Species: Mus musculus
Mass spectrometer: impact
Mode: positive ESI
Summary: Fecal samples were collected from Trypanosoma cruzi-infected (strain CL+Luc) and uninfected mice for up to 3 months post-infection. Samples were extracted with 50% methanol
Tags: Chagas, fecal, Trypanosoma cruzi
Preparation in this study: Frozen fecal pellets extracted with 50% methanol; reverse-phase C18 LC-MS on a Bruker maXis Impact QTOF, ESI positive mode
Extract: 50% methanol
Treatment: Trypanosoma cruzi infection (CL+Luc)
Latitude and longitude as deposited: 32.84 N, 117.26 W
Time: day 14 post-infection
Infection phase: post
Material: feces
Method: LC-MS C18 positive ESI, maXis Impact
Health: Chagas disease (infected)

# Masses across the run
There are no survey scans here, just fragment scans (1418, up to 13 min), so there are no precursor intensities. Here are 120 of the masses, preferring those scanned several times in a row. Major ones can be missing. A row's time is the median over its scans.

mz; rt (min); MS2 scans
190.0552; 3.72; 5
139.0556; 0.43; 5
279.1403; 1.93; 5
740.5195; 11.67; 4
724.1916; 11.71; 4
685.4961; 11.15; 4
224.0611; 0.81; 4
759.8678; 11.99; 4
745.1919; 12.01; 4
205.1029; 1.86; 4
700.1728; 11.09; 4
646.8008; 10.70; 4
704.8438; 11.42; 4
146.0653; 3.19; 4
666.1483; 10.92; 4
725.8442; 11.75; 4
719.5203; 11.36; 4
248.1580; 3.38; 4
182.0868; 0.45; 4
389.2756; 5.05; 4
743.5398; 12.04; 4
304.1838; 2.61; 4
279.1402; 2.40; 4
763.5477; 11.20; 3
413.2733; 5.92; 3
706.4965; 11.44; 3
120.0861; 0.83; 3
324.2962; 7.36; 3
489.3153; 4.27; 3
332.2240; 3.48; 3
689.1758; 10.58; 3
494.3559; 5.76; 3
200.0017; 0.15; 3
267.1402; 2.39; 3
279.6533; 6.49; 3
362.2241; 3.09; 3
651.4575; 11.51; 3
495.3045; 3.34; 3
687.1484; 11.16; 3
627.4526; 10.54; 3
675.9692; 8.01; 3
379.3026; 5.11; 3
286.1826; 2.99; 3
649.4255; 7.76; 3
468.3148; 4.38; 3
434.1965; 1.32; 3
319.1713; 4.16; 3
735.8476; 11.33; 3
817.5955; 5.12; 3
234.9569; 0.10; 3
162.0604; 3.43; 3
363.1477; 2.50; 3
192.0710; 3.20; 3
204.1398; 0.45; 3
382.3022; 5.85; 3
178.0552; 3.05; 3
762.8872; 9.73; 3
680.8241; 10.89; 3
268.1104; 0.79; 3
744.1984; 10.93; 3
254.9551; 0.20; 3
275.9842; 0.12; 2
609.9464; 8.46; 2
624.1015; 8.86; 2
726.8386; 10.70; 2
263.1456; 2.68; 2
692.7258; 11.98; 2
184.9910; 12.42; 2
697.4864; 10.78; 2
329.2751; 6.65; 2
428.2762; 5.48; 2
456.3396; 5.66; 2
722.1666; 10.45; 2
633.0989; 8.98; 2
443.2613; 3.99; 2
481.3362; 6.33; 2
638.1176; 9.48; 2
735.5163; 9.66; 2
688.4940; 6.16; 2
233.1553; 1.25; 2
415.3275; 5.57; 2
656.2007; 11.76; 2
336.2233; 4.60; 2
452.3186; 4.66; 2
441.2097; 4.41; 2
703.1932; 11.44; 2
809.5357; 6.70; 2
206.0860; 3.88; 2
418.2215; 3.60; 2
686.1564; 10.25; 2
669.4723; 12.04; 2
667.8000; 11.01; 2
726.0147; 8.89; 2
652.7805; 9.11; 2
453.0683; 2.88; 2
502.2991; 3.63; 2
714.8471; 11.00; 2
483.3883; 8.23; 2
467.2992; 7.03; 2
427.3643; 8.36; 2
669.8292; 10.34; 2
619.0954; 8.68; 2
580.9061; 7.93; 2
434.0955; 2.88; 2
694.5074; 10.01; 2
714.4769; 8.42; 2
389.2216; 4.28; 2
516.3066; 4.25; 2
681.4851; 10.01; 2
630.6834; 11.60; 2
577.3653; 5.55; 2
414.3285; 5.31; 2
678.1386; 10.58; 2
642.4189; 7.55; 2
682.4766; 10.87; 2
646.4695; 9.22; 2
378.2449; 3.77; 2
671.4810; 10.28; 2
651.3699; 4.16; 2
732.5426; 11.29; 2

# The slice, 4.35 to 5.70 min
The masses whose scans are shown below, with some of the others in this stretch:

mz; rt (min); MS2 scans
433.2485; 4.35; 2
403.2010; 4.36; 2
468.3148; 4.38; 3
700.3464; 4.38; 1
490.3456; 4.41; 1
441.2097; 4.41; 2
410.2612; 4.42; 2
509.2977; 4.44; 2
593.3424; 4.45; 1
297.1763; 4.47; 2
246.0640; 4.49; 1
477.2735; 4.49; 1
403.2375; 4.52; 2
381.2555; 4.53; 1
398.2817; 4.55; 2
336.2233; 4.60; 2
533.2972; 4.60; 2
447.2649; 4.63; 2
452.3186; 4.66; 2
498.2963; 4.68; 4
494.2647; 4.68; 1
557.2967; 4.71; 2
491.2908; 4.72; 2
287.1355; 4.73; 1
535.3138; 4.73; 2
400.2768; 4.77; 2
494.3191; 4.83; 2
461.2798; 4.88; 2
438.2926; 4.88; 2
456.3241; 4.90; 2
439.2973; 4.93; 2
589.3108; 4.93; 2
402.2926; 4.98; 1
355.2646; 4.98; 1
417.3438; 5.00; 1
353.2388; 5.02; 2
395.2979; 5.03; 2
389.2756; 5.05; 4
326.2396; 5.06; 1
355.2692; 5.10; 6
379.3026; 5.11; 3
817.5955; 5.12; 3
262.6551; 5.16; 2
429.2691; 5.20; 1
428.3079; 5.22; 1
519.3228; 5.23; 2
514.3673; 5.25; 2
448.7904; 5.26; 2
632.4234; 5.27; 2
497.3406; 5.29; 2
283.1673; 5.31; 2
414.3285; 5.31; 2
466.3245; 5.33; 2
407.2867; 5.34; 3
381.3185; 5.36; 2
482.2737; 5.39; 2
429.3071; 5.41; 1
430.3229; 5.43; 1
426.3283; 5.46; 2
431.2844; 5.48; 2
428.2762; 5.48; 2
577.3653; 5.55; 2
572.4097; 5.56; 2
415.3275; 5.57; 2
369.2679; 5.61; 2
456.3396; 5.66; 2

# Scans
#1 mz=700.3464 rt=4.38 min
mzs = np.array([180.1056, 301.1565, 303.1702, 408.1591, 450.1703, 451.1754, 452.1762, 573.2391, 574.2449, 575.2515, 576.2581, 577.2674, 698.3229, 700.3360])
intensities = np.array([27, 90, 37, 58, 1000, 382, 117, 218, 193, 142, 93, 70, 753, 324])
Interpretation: No confident match or formula.

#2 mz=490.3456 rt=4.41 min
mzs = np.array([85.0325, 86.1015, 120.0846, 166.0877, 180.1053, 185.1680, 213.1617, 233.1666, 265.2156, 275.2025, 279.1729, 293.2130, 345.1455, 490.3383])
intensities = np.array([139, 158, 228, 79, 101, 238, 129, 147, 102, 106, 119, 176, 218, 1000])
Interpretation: No confident match or formula.

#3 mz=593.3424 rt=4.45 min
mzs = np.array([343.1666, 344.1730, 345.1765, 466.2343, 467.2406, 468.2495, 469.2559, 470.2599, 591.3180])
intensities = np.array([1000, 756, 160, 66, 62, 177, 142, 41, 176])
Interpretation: C33H45N4O6+; most likely C33H44N4O6 as [M+H]+. No structure assigned. Estimated probability 0.74. Likely class: Tetrapyrroles and derivatives. A better scan would help confirm this.
Assigned peaks: m/z 466.2343 C26H32N3O5+; m/z 468.2495 C26H34N3O5+; m/z 469.2559 C30H33N2O3+
Possible structures for C33H44N4O6 [M+H]+ (probability): CCC1=C(C)C(=O)NC1CC1=NC(=Cc2[nH]c(CC3NC(=O)C(CC)C3C)c(C)c2CCC(=O)O)C(CCC(=O)O)=C1C (in silico), p=10%; CCC=C(C)C(Cc1[nH]c(C=C2N=C(CC3NC(=O)C(C)=C3CC)C(C)=C2CCC(=O)O)c(CCC(=O)O)c1C)NC=O, p=3%; none of these, p=87%

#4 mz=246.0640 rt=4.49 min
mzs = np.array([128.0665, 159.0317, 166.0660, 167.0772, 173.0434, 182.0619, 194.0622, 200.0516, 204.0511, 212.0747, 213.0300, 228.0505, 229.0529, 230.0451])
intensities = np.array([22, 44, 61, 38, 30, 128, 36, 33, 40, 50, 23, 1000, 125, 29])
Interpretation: Tentative formulas, best first: C9H12NO7+, score 0.31.

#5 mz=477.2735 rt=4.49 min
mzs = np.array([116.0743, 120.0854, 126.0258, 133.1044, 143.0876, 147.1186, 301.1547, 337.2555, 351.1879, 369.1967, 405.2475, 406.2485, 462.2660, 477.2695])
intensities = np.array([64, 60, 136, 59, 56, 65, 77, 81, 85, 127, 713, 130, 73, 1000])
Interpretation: Small ions: 147.1186 C11H15+.

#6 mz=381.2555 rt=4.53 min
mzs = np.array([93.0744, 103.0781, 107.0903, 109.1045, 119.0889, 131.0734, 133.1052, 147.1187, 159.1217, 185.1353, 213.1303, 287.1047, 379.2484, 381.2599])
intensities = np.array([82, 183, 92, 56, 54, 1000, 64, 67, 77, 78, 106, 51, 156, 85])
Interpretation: Best ion formula, uncertain: C24H33N2O2+. Estimated probability 0.52.
Assigned peaks: m/z 147.1187 C11H15+; m/z 185.1353 C14H17+; m/z 213.1303 C15H17O+; m/z 381.2599 C24H33N2O2+ (precursor)

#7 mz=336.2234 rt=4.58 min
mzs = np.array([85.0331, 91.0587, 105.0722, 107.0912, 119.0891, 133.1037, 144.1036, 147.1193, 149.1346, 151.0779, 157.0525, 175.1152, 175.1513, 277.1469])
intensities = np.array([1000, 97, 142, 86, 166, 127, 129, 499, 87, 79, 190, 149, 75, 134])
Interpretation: Small ions: 149.1346 C11H17+.

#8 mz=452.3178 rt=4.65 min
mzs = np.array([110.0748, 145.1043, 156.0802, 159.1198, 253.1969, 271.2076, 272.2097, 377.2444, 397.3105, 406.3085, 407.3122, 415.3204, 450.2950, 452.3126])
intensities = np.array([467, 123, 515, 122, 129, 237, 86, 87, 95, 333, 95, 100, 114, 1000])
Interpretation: Best ion formula, uncertain: C24H42N3O5+. A better scan would help confirm this. Estimated probability 0.74.
Assigned peaks: m/z 156.0802 C11H10N+; m/z 271.2076 C19H27O+; m/z 377.2444 C21H33N2O4+ (C3H9NO lost); m/z 397.3105 C22H41N2O4+ (C2HNO lost); m/z 406.3085 C23H40N3O3+ (CH2O2 lost); m/z 452.3126 C24H42N3O5+ (precursor)

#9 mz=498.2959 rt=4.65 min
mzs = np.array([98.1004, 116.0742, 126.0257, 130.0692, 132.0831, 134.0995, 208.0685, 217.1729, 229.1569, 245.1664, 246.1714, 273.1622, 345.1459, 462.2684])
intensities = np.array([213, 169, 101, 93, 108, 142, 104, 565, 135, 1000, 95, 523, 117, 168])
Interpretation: Best ion formula, uncertain: C26H44NO6S+. A better scan would help confirm this. Some main peaks are unassigned, so the spectrum may be mixed.

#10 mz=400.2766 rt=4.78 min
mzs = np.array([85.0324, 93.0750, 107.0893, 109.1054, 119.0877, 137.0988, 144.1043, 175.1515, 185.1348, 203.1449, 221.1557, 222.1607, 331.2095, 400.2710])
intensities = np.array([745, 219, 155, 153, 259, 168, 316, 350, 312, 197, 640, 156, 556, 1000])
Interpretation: Small ions: 144.1043 C7H14NO2+.

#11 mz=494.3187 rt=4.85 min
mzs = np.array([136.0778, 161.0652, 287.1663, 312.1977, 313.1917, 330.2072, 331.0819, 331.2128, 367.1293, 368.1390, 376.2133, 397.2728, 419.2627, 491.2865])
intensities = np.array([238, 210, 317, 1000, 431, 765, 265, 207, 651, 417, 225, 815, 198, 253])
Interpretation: No confident match or formula.

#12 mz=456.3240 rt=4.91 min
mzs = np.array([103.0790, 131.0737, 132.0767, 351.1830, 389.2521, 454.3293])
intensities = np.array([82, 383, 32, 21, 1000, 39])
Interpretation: Tentative formulas, best first: C27H42N3O3+, score 0.08.

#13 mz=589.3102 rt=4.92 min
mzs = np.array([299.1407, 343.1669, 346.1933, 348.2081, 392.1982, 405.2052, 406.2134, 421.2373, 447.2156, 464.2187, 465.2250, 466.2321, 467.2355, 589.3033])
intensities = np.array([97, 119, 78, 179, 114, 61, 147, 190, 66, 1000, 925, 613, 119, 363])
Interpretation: C33H41N4O6+; most likely C33H40N4O6 as [M+H]+. No structure assigned. Estimated probability 0.87.
Assigned peaks: m/z 299.1407 C17H19N2O3+; m/z 343.1669 C19H23N2O4+; m/z 346.1933 C22H24N3O+; m/z 348.2081 C22H26N3O+; m/z 392.1982 C23H26N3O3+; m/z 406.2134 C24H28N3O3+; m/z 447.2156 C28H31O5+; m/z 464.2187 C26H30N3O5+; m/z 466.2321 C26H32N3O5+; m/z 589.3033 C33H41N4O6+ (precursor)
Possible structures for C33H40N4O6 [M+H]+ (probability): CC=C1C(=CC2=NC(=Cc3[nH]c(CC4NC(=O)C(CC)=C4C)c(C)c3CCC(=O)O)C(CCC(=O)O)=C2C)NC(=O)C1C (in silico), p=13%; none of these, p=87%

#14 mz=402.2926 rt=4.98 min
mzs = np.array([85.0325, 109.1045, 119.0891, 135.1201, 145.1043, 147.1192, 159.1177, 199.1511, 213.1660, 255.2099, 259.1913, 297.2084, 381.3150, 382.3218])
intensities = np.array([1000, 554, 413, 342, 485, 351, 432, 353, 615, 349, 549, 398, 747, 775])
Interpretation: Small ions: 159.1177 C12H15+.

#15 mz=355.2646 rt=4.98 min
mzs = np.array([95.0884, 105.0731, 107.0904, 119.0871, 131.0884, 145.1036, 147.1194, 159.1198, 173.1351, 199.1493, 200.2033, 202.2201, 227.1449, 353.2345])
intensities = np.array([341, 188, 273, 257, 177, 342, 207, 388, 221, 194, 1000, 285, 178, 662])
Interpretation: Composition C24H35O2+; not identified further.

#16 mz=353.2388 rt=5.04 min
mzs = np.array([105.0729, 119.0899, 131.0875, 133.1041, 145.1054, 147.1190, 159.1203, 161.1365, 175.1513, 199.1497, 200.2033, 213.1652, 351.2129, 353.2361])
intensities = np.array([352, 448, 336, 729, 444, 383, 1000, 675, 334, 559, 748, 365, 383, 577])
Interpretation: Tentative formulas, best first: C18H33N4OS+, score 0.13.

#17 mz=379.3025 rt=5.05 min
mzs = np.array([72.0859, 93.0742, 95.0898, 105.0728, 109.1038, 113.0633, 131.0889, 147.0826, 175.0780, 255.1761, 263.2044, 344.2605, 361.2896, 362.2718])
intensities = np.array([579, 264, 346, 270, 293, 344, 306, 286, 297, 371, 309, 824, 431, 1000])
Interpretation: No confident match or formula.

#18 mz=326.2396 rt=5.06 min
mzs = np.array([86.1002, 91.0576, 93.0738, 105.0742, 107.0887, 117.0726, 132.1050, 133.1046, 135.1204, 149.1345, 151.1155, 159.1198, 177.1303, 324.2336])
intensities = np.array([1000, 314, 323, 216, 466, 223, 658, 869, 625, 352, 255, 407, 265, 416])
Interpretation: Small ions: 149.1345 C11H17+.

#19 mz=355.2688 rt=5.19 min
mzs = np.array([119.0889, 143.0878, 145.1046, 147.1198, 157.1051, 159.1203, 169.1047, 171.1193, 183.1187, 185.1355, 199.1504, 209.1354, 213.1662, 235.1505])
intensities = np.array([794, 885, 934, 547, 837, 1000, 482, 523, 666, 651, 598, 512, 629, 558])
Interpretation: Tentative formulas, best first: C21H39O2S+, score 0.63. Under C21H39O2S+: assigned product ions: 209.1354 C13H21S+, 185.1355 C11H21S+, 171.1193 C13H15+, 169.1047 C10H17S+, 159.1203 C9H19S+, 157.1051 C9H17S+, 147.1198 C8H19S+, 145.1046 C8H17S+, 143.0878 C11H11+, 119.0889 C6H15S+.

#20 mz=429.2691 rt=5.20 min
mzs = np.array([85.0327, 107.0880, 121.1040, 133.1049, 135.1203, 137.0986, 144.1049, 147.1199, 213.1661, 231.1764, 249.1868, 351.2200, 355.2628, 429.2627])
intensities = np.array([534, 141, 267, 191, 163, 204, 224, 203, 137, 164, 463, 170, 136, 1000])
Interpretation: Best ion formula, uncertain: C26H37O5+. A better scan would help confirm this.

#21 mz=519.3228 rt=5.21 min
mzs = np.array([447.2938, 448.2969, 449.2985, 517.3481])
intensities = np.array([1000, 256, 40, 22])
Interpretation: C24H48NaO10+; most likely C24H48O10 as [M+Na]+. No structure assigned. Estimated probability 0.85. Likely class: Carboxylic acids and derivatives.
Possible structures for C24H48O10 [M+Na]+ (probability): CC(O)COC(C)COC(C)COC(C)COC(C)COC(C)COC(C)COCCC(=O)O, p=22%; CC(O)COC(C)COC(C)COC(C)COC(C)COC(C)COC(C)COC(C)C(=O)O (in silico), p=4%; CCCCCCCOCCOCCOCCOCCOCCOCCOCCOCCC(=O)O, p=3%; CC(CO)OCC(C)OCC(C)OCC(C)OCC(C)OCC(C)OCC(C)OCCC(=O)O (in silico), p=3%; none of these, p=68%

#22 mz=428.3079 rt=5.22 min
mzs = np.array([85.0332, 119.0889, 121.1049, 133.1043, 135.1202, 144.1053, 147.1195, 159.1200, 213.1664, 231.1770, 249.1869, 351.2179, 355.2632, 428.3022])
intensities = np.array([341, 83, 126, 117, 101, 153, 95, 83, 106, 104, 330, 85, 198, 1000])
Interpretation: No confident match or formula.

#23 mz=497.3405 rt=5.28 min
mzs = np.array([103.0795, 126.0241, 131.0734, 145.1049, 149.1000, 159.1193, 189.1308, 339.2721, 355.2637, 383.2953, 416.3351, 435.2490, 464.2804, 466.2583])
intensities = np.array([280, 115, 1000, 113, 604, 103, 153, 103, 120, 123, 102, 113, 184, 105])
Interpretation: Comes out with scan 21, and the two masses fit one molecule, C24H48O10, as [M+Na]+ there and [M+H]+ here. Going by this scan only: Unassigned.

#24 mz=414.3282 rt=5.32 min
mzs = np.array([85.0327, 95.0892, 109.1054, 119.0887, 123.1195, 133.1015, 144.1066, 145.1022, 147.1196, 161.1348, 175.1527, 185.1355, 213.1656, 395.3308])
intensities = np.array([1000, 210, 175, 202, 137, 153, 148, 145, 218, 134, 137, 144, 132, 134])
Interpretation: Small ions: 145.1022 C11H13+.

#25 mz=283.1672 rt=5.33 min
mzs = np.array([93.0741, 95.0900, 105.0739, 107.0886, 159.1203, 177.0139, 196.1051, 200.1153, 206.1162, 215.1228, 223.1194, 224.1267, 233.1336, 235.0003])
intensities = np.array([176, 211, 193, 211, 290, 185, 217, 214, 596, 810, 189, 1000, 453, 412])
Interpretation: Best ion formula, uncertain: C14H23N2O4+. This ion alone may not settle the call. Some main peaks are unassigned, so the spectrum may be mixed.

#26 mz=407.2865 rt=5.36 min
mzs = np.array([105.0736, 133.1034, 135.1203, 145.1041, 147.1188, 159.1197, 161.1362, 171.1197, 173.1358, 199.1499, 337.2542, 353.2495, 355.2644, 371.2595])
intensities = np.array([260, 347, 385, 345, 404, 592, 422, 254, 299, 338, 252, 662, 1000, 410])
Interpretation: Small ions: 147.1188 C11H15+.

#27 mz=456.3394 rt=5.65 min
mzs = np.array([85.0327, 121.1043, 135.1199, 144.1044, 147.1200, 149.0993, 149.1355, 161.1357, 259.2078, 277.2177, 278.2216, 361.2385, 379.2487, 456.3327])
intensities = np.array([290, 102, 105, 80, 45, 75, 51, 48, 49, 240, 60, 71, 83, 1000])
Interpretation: Best ion formula, uncertain: C25H46NO6+.

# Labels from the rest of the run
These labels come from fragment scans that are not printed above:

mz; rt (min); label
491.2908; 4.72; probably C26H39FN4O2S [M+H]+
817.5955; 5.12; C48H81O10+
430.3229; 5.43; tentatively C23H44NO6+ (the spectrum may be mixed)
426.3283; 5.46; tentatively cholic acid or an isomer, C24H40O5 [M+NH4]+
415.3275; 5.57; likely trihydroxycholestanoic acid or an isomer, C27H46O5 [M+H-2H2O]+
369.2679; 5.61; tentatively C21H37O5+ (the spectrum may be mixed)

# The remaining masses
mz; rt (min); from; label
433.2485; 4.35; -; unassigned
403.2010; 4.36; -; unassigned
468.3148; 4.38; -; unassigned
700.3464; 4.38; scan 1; unassigned
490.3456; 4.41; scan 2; unassigned
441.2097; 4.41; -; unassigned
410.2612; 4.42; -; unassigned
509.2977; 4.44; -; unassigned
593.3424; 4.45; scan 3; probably C33H44N4O6 [M+H]+
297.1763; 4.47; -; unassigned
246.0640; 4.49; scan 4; unassigned
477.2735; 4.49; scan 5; unassigned
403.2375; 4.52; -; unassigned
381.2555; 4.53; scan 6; tentatively C24H33N2O2+
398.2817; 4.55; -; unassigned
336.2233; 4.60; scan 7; unassigned
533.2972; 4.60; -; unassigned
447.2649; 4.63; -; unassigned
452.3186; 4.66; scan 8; tentatively C24H42N3O5+
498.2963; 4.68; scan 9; tentatively C26H44NO6S+ (the spectrum may be mixed)
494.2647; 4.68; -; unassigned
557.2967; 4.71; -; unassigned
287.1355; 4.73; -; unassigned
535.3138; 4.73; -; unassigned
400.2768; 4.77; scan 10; unassigned
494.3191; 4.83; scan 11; unassigned
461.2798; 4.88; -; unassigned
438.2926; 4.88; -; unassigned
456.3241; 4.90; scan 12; unassigned
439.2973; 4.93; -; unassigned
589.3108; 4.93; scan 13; probably C33H40N4O6 [M+H]+
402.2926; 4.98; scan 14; unassigned
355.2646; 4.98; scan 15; probably C24H35O2+
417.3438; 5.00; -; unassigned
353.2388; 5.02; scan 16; unassigned
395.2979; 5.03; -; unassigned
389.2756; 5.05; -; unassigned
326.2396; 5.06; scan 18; unassigned
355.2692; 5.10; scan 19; unassigned
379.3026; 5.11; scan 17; unassigned
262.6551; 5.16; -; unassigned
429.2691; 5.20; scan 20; tentatively C26H37O5+
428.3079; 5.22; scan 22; unassigned
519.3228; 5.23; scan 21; probably C24H48O10 [M+Na]+
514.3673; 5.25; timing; probably [M+NH4]+ of the molecule that gives 519.3228 (C24H48O10)
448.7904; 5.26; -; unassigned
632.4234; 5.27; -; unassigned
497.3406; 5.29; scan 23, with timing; probably [M+H]+ of the molecule that gives 519.3228 (C24H48O10)
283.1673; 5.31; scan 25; tentatively C14H23N2O4+ (the spectrum may be mixed)
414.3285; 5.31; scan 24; unassigned
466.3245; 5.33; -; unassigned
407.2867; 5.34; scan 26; unassigned
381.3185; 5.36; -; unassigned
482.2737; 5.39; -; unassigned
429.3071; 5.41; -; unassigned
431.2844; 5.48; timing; probably [M+Na]+ of the molecule that gives 426.3283 (tentatively cholic acid or an isomer)
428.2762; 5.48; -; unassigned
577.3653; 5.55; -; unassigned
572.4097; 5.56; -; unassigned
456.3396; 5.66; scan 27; tentatively C25H46NO6+

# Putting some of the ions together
- At 5.23 min, 3 masses probably come from one molecule, C24H48O10: 519.3228 [M+Na]+, 497.3406 [M+H]+ and 514.3673 [M+NH4]+.
- At 5.46 min, 2 masses probably come from one molecule, tentatively cholic acid or an isomer (C24H40O5): 426.3283 [M+NH4]+ and 431.2844 [M+Na]+.